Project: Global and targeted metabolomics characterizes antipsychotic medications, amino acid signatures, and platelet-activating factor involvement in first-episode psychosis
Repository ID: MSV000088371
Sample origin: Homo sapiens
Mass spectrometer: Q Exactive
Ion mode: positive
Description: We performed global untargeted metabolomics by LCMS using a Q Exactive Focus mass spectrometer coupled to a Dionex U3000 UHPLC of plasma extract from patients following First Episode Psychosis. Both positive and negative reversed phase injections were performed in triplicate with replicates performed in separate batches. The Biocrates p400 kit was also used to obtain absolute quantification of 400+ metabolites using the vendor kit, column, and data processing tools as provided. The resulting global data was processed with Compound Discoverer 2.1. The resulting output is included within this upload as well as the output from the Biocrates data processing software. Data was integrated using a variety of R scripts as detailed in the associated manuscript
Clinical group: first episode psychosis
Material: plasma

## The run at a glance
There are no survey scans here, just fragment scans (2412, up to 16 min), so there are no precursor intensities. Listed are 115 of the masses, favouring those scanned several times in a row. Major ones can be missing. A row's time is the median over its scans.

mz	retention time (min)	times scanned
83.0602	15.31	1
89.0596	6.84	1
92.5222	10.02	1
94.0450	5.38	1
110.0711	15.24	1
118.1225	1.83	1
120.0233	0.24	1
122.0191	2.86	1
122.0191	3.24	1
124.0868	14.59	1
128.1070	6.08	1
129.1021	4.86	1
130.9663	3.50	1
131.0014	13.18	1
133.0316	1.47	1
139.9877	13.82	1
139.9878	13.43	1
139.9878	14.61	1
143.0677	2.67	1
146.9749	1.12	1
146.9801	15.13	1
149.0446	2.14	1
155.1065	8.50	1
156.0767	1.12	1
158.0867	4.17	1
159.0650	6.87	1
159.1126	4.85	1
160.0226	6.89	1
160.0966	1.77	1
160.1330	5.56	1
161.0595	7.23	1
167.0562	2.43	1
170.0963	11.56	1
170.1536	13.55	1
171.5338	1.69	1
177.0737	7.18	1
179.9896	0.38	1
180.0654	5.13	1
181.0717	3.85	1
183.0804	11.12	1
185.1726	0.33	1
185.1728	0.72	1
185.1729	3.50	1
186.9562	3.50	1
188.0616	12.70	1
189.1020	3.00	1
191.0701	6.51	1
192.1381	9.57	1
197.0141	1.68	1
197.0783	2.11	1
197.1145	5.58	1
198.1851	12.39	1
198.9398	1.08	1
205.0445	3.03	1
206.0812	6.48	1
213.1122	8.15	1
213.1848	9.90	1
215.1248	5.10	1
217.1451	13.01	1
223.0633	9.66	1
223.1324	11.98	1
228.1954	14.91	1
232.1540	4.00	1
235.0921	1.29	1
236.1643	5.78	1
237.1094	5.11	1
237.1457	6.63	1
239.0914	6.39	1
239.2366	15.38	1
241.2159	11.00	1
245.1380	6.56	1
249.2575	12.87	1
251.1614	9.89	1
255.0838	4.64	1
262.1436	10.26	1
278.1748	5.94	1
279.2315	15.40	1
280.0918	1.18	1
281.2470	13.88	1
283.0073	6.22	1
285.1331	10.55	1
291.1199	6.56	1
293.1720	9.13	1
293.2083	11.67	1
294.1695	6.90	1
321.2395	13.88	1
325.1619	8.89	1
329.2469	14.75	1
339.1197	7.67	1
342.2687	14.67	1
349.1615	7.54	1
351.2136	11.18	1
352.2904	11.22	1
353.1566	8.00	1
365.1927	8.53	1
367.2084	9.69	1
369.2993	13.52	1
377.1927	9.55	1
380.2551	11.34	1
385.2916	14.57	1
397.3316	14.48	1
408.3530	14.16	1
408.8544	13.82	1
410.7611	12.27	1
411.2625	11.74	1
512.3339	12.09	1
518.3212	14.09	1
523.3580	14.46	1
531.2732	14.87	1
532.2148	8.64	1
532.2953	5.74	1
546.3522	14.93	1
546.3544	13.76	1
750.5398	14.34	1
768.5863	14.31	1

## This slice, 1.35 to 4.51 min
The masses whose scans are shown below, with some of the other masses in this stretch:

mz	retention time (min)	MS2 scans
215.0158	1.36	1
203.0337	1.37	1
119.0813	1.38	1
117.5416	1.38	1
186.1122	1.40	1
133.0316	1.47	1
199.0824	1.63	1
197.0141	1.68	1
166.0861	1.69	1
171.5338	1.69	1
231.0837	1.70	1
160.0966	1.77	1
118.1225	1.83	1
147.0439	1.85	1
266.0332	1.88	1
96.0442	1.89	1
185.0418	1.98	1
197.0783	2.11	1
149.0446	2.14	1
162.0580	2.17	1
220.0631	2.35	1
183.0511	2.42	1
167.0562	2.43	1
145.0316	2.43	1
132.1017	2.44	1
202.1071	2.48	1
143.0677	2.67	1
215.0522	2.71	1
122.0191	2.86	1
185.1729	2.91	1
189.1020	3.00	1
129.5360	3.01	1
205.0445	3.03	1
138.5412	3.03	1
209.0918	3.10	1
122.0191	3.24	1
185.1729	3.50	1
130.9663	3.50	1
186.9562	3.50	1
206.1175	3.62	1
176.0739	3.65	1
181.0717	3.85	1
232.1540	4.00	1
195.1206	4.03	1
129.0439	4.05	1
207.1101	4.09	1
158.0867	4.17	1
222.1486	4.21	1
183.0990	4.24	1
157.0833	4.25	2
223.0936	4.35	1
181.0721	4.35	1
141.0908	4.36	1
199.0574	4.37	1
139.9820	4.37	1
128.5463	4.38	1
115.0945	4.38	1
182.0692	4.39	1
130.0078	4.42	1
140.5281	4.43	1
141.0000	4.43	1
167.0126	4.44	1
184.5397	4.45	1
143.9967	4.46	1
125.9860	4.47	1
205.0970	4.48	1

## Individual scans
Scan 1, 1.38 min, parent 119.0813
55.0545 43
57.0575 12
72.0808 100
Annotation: C4H11N2O2+; most likely C4H10N2O2 as [M+H]+. No structure assigned.

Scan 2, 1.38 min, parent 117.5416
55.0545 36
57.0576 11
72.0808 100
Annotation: Formula: undetermined. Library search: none.

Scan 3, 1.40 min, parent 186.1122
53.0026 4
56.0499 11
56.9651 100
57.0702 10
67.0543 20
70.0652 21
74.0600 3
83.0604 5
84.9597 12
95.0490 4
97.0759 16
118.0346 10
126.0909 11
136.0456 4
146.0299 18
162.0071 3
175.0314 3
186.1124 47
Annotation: The ion is C9H16NO3+. Another ion of the same compound would help confirm this. Much of the strong signal is not assigned to this ion.

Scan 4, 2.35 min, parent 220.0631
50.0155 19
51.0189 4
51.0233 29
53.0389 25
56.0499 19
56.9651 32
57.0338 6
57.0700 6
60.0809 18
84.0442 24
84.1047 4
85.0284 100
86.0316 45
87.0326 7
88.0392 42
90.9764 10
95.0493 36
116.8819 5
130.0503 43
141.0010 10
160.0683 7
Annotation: Best ion formula, uncertain: C8H14NO4S+. This spectrum alone may not be enough to confirm it.
Annotated peaks: m/z 50.0155 C4H2+•; m/z 51.0233 C4H3+; m/z 53.0389 C4H5+; m/z 56.0499 C3H6N+; m/z 57.0338 C3H5O+; m/z 57.0700 C4H9+; m/z 60.0809 C3H10N+; m/z 84.0442 C4H6NO+; m/z 85.0284 C4H5O2+; m/z 88.0392 C3H6NO2+; m/z 95.0493 C6H7O+; m/z 130.0503 C5H8NO3+ (C3H6OS lost); m/z 141.0010 C6H5O2S+

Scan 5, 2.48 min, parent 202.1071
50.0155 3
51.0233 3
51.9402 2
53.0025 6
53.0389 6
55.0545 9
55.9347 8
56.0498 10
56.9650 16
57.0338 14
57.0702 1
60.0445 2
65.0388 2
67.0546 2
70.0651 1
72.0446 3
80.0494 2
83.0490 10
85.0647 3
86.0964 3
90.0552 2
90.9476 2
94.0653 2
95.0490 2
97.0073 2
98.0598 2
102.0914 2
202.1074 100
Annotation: Best ion formula, uncertain: C9H16NO4+.
Annotated peaks: m/z 50.0155 C4H2+•; m/z 51.0233 C4H3+; m/z 53.0025 C3HO+; m/z 53.0389 C4H5+; m/z 55.0545 C4H7+; m/z 56.0498 C3H6N+; m/z 57.0338 C3H5O+; m/z 57.0702 C4H9+; m/z 60.0445 C2H6NO+; m/z 65.0388 C5H5+; m/z 67.0546 C5H7+; m/z 70.0651 C4H8N+; m/z 72.0446 C3H6NO+; m/z 80.0494 C5H6N+; m/z 83.0490 C5H7O+; m/z 85.0647 C5H9O+; m/z 86.0964 C5H12N+; m/z 90.0552 C3H8NO2+; m/z 94.0653 C6H8N+; m/z 95.0490 C6H7O+; m/z 98.0598 C5H8NO+; m/z 102.0914 C5H12NO+; m/z 202.1074 C9H16NO4+ precursor

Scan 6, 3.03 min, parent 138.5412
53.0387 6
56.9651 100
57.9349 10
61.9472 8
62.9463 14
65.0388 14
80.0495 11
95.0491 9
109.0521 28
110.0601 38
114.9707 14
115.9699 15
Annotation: Formula: undetermined. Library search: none.

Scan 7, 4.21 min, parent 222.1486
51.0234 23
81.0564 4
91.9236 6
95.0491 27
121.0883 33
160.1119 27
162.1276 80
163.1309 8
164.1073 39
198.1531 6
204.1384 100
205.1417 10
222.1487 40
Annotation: The ion is C13H20NO2+.
Annotated peaks: m/z 51.0234 C4H3+; m/z 95.0491 C6H7O+; m/z 121.0883 C8H11N+•; m/z 160.1119 C11H14N+ (C2H6O2 lost); m/z 162.1276 C11H16N+ (C2H4O2 lost); m/z 164.1073 C10H14NO+ (C3H6O lost); m/z 204.1384 C13H18NO+ (H2O lost); m/z 222.1487 C13H20NO2+ precursor

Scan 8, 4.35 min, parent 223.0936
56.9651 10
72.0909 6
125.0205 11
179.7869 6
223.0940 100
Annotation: C10H16NaO4+; most likely C10H16O4 as [M+Na]+. No structure assigned.

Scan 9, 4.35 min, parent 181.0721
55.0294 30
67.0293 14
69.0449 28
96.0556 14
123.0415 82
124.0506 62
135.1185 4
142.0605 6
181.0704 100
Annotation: C7H9N4O2+; most likely C7H8N4O2 as [M+H]+. No structure assigned. Class: Imidazopyrimidines.
Candidates for C7H8N4O2 [M+H]+, with the chance of each: Theophylline, Cn1c(=O)c2[nH]cnc2n(C)c1=O 0.48; Paraxanthine, Cn1c(O)nc2ncn(C)c2c1=O 0.15; 5,6-dimethyl-1H-imidazo[4,5-d]pyridazine-4,7-dione, Cn1c(=O)c2nc[nH]c2c(=O)n1C 0.07; 1,9-dimethyl-7H-purine-6,8-dione, Cn1cnc2c([nH]c(=O)n2C)c1=O 0.05; 3,7-dimethyl-9H-purine-6,8-dione, Cn1cnc(=O)c2c1[nH]c(=O)n2C 0.04; other 0.21
Annotated peaks: m/z 55.0294 C2H3N2+; m/z 67.0293 C3H3N2+; m/z 69.0449 C3H5N2+; m/z 96.0556 C4H6N3+ (C3H3NO2 lost); m/z 124.0506 C5H6N3O+ (C2H3NO lost); m/z 142.0605 C5H8N3O2+ (C2HN lost); m/z 181.0704 C7H9N4O2+ precursor

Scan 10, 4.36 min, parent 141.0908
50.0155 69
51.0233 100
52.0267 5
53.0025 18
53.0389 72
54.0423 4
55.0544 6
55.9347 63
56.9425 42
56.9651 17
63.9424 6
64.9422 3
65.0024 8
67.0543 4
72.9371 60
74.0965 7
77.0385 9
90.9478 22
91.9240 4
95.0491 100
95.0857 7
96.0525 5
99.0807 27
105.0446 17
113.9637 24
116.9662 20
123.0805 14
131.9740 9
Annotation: The ion is C8H13O2+.
Annotated peaks: m/z 50.0155 C4H2+•; m/z 51.0233 C4H3+ (C4H10O2 lost); m/z 53.0025 C3HO+ (C5H12O lost); m/z 53.0389 C4H5+ (C4H8O2 lost); m/z 55.0544 C4H7+ (C4H6O2 lost); m/z 65.0024 C4HO+; m/z 77.0385 C6H5+; m/z 95.0491 C6H7O+ (C2H6O lost); m/z 95.0857 C7H11+ (CH2O2 lost); m/z 99.0807 C6H11O+ (C2H2O lost); m/z 123.0805 C8H11O+ (H2O lost)

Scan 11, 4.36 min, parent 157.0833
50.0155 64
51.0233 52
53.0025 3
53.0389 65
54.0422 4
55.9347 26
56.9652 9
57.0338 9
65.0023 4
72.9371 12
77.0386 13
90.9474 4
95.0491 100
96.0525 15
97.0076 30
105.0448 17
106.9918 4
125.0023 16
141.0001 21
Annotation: Best ion formula, uncertain: C6H14NaO3+. This spectrum alone may not be enough to confirm it.

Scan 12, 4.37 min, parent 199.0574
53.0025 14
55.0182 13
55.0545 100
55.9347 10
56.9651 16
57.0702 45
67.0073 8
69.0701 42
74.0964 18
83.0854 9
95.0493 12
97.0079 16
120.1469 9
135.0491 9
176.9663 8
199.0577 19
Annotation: Small ions: 69.0701 C5H9+, 57.0702 C4H9+, 55.0545 C4H7+, 55.0182 C3H3O+. Formula: undetermined. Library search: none.

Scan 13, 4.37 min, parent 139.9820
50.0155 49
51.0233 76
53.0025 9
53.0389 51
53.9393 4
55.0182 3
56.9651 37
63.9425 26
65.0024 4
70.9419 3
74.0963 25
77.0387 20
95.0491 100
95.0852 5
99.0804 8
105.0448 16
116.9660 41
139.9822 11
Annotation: Formula: undetermined. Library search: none.

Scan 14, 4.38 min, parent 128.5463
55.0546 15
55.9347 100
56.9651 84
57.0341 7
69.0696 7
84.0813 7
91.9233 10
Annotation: Likely inorganic or metal-containing ion.

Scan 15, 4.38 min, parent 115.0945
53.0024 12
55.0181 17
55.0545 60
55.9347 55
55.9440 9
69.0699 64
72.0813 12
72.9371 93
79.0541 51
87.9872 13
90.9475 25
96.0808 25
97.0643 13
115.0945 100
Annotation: The ion is C6H12NO+. What was isolated is the M+1 isotope of that ion.

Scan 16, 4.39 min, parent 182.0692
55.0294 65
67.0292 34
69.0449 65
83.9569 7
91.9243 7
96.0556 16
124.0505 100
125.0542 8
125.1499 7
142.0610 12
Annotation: Small ions: 96.0556 C4H6N3+, 69.0449 C3H5N2+, 67.0292 C3H3N2+, 55.0294 C2H3N2+. Formula: undetermined. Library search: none.

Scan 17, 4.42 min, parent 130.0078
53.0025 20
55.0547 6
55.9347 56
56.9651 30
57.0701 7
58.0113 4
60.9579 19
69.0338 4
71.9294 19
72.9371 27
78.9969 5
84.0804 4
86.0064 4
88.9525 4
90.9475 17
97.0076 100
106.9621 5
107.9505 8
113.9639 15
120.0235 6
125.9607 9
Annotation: Likely inorganic or metal-containing ion.

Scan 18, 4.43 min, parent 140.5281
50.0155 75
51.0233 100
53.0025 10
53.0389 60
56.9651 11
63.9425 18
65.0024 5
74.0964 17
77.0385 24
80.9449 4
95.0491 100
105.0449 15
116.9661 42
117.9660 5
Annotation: Formula: undetermined. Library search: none.

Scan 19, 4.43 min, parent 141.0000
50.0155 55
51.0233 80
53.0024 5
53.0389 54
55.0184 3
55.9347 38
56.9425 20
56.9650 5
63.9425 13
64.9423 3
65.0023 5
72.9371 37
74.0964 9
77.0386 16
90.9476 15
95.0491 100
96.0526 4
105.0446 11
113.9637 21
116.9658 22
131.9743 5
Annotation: The ion is C6H5O2S+. Much of the strong signal is not assigned to this ion.

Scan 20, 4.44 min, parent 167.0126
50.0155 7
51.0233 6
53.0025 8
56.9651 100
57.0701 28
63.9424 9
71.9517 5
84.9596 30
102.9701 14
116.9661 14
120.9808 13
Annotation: Likely inorganic or metal-containing ion.

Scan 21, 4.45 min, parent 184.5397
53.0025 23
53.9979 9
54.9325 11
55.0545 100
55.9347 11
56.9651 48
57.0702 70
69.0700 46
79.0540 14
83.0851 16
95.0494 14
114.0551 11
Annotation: Formula: undetermined. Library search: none.

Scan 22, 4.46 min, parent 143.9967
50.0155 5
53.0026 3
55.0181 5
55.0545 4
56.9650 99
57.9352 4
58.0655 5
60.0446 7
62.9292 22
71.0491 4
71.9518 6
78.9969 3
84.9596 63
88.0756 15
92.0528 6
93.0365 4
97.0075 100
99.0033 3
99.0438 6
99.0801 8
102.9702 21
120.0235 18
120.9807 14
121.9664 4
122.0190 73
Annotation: Formula: undetermined. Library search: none.

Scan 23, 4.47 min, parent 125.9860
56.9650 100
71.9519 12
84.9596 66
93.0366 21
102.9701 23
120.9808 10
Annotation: Likely inorganic or metal-containing ion.

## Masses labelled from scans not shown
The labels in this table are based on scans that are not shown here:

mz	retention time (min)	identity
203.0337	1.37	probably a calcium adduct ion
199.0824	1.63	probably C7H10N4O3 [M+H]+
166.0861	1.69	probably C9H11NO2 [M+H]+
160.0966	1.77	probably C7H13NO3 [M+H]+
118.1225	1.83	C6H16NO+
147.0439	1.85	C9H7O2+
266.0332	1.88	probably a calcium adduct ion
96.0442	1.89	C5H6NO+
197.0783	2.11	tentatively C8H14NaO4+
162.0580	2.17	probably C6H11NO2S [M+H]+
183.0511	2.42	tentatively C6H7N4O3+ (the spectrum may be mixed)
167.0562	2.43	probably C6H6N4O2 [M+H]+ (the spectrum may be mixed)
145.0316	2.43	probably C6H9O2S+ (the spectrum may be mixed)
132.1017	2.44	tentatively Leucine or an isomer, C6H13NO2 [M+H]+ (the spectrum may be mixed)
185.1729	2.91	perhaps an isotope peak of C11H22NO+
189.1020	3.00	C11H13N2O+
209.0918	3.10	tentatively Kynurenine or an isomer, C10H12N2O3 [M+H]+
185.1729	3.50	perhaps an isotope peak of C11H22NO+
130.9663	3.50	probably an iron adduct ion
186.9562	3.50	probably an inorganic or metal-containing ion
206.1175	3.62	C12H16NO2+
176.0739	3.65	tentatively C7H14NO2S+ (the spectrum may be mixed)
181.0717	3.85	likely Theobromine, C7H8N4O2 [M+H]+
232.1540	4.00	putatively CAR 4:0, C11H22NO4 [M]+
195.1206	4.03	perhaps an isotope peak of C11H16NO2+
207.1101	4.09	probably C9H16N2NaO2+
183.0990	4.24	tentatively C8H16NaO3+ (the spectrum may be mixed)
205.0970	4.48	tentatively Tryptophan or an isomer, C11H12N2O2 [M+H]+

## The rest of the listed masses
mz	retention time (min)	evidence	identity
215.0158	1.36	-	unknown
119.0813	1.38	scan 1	probably C4H10N2O2 [M+H]+
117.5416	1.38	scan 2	unknown
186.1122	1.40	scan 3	probably C9H16NO3+ (the spectrum may be mixed)
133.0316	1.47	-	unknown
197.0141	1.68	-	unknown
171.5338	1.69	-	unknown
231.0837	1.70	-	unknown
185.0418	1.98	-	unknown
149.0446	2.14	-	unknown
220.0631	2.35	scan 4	tentatively C8H14NO4S+
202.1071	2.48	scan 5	tentatively C9H16NO4+
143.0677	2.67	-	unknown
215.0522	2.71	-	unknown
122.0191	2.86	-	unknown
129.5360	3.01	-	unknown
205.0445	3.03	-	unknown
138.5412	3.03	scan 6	unknown
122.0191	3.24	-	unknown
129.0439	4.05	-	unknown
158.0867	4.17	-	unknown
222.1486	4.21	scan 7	C13H20NO2+
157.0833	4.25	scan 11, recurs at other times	tentatively C6H14NaO3+ (perhaps background, or a peak's tail)
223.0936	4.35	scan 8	probably C10H16O4 [M+Na]+
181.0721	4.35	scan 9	probably C7H8N4O2 [M+H]+
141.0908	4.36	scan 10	C8H13O2+
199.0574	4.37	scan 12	unknown
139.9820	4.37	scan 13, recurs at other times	unknown (perhaps background, or a peak's tail)
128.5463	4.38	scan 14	probably an inorganic or metal-containing ion
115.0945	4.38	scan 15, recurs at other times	perhaps an isotope peak of C6H12NO+ (perhaps background, or a peak's tail)
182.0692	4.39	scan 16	unknown
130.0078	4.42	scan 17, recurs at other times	probably an inorganic or metal-containing ion (perhaps background, or a peak's tail)
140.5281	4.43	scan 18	unknown
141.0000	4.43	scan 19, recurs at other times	probably C6H5O2S+ (the spectrum may be mixed) (perhaps background, or a peak's tail)
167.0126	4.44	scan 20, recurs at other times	probably an inorganic or metal-containing ion (perhaps background, or a peak's tail)
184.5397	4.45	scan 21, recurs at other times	unknown (perhaps background, or a peak's tail)
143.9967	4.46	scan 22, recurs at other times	unknown (perhaps background, or a peak's tail)
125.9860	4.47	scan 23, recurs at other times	probably an inorganic or metal-containing ion (perhaps background, or a peak's tail)